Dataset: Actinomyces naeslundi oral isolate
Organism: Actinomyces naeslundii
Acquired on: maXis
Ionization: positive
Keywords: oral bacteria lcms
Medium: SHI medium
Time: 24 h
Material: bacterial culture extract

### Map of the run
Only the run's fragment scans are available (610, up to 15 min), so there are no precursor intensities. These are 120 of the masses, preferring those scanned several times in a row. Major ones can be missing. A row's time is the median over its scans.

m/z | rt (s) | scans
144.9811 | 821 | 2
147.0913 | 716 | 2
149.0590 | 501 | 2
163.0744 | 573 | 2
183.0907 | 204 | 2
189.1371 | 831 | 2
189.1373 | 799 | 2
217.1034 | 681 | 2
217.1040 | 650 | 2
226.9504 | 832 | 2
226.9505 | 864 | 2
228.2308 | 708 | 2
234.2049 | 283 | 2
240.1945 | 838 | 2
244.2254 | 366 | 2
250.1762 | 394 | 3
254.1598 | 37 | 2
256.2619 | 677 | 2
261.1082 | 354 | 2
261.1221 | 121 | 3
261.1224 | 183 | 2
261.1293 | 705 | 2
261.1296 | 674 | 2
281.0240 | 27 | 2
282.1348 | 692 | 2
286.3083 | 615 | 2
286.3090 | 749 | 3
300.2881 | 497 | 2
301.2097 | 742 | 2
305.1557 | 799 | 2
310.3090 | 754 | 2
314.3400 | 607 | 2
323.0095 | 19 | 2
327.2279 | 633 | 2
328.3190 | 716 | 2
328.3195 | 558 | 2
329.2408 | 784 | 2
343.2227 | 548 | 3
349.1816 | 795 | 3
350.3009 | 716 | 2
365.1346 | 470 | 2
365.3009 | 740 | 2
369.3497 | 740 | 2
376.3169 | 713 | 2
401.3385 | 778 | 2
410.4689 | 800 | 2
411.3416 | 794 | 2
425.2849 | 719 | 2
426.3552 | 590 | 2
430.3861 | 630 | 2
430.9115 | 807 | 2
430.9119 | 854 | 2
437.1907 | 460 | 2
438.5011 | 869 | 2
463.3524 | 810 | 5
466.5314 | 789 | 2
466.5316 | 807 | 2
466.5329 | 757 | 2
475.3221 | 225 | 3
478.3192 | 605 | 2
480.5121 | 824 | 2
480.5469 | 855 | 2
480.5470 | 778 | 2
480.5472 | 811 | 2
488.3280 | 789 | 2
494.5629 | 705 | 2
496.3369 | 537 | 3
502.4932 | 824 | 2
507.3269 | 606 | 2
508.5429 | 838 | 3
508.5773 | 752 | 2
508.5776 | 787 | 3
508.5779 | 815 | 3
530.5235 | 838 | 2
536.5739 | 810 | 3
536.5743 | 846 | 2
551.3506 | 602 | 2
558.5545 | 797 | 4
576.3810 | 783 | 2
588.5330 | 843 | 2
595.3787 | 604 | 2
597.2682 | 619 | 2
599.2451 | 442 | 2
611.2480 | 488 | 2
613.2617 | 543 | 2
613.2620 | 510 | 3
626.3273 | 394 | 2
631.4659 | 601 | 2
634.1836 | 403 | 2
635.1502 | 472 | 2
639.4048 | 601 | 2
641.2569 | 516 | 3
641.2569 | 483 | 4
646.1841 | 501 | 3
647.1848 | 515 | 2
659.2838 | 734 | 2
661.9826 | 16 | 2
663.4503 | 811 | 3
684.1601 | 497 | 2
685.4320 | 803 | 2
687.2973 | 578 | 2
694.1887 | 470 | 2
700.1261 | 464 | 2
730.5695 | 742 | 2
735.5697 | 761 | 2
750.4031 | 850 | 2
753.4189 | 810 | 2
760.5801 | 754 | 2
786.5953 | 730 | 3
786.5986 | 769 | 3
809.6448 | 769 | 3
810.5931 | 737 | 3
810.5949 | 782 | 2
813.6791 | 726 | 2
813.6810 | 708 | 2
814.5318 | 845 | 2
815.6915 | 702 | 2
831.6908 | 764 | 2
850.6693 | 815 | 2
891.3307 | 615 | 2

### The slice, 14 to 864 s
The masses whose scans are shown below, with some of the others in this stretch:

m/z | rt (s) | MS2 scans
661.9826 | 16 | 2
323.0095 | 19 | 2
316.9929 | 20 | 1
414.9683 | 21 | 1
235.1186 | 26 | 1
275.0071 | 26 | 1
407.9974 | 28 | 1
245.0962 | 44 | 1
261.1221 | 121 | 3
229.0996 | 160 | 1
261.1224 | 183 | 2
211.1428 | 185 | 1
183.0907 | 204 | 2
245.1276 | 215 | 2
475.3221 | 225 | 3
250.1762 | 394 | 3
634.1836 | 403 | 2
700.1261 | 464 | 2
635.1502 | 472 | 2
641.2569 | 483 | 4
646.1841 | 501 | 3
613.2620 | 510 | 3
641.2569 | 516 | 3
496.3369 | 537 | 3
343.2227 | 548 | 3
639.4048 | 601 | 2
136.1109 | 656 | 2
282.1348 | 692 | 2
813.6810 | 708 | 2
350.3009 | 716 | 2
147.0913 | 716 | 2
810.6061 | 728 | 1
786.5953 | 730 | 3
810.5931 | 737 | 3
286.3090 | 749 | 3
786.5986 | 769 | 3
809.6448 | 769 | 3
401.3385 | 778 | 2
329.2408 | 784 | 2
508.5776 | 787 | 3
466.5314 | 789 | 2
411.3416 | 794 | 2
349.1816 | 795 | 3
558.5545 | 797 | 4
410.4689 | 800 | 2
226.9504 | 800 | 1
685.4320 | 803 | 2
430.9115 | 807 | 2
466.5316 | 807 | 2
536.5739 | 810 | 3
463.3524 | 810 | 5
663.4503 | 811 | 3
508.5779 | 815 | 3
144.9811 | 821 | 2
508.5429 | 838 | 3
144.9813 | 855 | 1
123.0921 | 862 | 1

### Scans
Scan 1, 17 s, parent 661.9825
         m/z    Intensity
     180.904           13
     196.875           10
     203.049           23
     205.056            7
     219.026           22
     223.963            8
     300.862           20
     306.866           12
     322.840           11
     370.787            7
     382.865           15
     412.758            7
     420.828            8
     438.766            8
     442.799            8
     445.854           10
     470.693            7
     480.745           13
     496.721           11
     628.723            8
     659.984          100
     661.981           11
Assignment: Likely inorganic or metal-containing ion. Confidence 0.65.

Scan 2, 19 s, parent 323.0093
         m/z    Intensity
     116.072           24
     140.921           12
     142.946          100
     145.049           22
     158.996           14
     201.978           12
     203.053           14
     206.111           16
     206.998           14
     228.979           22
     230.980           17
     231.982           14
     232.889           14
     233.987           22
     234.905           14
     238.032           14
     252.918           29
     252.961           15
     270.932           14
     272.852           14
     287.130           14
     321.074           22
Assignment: Likely inorganic or metal-containing ion. Confidence 0.65.

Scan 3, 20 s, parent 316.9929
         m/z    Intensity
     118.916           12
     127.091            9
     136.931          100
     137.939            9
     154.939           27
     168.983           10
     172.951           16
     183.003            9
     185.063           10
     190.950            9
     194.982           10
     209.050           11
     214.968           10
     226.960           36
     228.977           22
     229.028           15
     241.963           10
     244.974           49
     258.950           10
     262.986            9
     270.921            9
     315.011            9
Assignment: Likely inorganic or metal-containing ion. Confidence 0.65.

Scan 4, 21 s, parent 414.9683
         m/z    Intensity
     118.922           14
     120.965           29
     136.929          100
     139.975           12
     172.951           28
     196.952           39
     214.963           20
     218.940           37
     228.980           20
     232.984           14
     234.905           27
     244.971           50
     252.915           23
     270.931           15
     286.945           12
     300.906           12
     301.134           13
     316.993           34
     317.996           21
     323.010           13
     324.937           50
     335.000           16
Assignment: Likely inorganic or metal-containing ion. Confidence 0.65.

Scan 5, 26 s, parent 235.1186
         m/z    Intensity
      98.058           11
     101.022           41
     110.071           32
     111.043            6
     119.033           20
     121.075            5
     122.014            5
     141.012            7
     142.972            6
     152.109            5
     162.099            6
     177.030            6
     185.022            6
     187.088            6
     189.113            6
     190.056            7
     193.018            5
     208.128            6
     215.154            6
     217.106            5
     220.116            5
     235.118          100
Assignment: [M+H]+ of C11H14N4O2; best candidate, uncertain: Cyclo(his-pro), O=C1C(Cc2cnc[nH]2)N=C(O)C2CCCN12.

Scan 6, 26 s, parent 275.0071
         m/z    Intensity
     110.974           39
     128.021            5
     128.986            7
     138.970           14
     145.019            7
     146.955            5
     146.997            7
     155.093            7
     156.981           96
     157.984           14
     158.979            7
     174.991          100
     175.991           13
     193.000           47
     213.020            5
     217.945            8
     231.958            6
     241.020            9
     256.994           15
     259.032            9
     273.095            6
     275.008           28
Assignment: Likely metal adduct ion. Confidence 0.84.

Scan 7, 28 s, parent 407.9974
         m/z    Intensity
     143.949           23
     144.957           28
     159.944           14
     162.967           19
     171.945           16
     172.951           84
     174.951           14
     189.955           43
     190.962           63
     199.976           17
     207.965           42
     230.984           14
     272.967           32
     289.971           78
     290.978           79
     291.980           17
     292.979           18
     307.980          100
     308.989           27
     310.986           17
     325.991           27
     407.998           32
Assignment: Likely inorganic or metal-containing ion. Confidence 0.80.

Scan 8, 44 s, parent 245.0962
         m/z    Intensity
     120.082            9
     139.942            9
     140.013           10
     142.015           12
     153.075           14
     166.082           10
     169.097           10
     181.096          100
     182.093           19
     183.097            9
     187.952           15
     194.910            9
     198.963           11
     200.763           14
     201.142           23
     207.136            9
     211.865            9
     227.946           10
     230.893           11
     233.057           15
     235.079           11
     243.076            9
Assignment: Tentative composition C10H17N2O3S+. A better scan would help confirm this.

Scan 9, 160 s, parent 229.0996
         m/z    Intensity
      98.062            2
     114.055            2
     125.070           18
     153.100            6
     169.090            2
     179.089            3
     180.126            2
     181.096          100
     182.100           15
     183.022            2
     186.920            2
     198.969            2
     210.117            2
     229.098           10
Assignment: [M+H]+ of C10H16N2O2S; a weak lead is cyclo(methionylpropyl), CSCCC1NC(=O)C2CCCN2C1=O or something close to it. Confidence 0.56.
Fragment ions:
125.070 = C6H9N2O+
181.096 = C9H13N2O2+ (CH4S lost)
229.098 = C10H17N2O2S+ precursor

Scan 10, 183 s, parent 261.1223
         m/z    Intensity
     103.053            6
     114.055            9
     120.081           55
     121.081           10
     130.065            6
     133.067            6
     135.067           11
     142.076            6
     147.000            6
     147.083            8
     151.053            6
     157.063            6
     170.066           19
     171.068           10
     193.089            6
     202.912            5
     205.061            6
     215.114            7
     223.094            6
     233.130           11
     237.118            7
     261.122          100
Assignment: Tentative composition C14H17N2O3+.

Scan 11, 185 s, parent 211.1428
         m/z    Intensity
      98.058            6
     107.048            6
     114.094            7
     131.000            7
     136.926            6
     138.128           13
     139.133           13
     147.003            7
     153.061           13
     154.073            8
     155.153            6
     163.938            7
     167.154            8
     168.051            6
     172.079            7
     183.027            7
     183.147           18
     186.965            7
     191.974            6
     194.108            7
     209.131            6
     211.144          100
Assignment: Tentative composition C11H19N2O2+.

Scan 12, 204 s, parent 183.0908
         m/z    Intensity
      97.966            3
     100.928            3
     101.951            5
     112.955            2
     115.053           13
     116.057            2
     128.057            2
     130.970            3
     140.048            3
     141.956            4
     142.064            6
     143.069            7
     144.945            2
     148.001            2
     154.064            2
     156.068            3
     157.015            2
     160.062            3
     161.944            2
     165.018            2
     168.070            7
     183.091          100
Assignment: Tentative composition C12H11N2+.

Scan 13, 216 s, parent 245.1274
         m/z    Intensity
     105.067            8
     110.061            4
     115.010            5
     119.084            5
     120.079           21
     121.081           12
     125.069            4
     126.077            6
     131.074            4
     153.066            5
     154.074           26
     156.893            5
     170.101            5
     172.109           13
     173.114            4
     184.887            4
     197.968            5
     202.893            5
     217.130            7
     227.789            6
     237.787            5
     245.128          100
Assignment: Tentative composition C14H17N2O2+.

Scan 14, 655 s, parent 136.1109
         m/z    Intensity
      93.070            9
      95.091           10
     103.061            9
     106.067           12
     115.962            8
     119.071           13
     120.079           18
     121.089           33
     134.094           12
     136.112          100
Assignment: The ion is C9H14N+.

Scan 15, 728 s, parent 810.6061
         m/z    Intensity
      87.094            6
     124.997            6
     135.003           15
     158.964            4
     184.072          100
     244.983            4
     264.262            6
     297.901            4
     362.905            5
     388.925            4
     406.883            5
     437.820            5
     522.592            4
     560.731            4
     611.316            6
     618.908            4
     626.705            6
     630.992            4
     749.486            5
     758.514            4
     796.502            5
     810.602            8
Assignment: Ion C46H85NO8P+, likely [M+H]+ of C46H84NO8P; structure open. Confidence 0.79.
Fragment ions:
184.072 = C5H15NO4P+
244.983 = C8H6O7P+
810.602 = C46H85NO8P+ precursor

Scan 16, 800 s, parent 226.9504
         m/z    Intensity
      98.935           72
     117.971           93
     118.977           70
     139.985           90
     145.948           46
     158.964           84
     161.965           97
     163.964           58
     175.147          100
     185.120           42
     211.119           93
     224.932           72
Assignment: Likely salt cluster ion. Confidence 0.65.

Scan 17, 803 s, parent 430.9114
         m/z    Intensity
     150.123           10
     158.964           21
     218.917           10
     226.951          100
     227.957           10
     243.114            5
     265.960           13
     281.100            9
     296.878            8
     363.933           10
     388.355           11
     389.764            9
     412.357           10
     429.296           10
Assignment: Likely salt cluster ion. Confidence 0.65.

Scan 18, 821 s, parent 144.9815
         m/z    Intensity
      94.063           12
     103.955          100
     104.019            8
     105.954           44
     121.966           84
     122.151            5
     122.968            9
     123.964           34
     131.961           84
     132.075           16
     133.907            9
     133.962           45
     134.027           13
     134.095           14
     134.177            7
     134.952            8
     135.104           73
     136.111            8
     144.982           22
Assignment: Likely inorganic or metal-containing ion. Confidence 0.80.

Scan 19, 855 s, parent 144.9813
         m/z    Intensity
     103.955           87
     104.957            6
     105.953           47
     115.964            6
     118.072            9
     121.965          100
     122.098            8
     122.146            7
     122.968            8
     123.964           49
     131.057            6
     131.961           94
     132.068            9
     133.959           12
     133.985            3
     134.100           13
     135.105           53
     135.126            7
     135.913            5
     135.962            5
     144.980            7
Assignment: Likely inorganic or metal-containing ion. Confidence 0.80.

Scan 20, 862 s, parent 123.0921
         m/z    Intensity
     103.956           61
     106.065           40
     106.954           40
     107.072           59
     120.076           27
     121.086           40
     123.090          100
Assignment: Tentative composition C7H11N2+. A better scan would help confirm this.

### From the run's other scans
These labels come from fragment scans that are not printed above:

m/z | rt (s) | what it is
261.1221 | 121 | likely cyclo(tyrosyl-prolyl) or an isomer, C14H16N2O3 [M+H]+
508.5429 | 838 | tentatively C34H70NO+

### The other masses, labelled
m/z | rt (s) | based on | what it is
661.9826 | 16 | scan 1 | probably an inorganic or metal-containing ion
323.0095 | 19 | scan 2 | probably an inorganic or metal-containing ion
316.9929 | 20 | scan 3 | probably an inorganic or metal-containing ion
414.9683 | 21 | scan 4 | probably an inorganic or metal-containing ion
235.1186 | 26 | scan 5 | tentatively Cyclo(his-pro), C11H14N4O2 [M+H]+
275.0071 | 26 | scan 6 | probably a metal adduct ion
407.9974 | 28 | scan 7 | probably an inorganic or metal-containing ion
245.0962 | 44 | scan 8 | tentatively C10H17N2O3S+
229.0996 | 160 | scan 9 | tentatively cyclo(methionylpropyl) or an isomer, C10H16N2O2S [M+H]+
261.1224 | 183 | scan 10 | tentatively C14H17N2O3+
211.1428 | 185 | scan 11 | tentatively C11H19N2O2+
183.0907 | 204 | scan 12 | tentatively C12H11N2+
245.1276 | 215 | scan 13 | tentatively C14H17N2O2+
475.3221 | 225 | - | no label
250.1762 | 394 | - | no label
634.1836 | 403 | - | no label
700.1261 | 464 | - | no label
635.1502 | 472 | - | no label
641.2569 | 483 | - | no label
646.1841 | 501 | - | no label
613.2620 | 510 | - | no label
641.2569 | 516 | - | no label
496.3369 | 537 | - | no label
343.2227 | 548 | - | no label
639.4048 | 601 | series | likely an ethoxylated polymer, in a series 44.026 Da apart in neutral mass
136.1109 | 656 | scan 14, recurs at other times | probably C9H14N+ (perhaps background, or a peak's tail)
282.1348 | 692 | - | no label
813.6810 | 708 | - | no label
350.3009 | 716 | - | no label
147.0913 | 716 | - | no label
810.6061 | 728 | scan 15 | probably C46H84NO8P [M+H]+
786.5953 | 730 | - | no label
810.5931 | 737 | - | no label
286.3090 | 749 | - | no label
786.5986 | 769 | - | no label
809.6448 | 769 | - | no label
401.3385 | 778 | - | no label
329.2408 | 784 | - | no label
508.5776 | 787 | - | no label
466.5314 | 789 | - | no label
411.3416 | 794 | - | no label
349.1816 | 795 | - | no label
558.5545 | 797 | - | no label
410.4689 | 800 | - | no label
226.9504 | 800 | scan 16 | probably a salt cluster ion
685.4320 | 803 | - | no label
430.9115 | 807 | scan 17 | probably a salt cluster ion
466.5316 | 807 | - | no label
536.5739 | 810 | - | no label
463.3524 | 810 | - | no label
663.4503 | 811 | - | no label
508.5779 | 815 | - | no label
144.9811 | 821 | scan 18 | probably an inorganic or metal-containing ion
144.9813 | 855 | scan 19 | probably an inorganic or metal-containing ion
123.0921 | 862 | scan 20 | tentatively C7H11N2+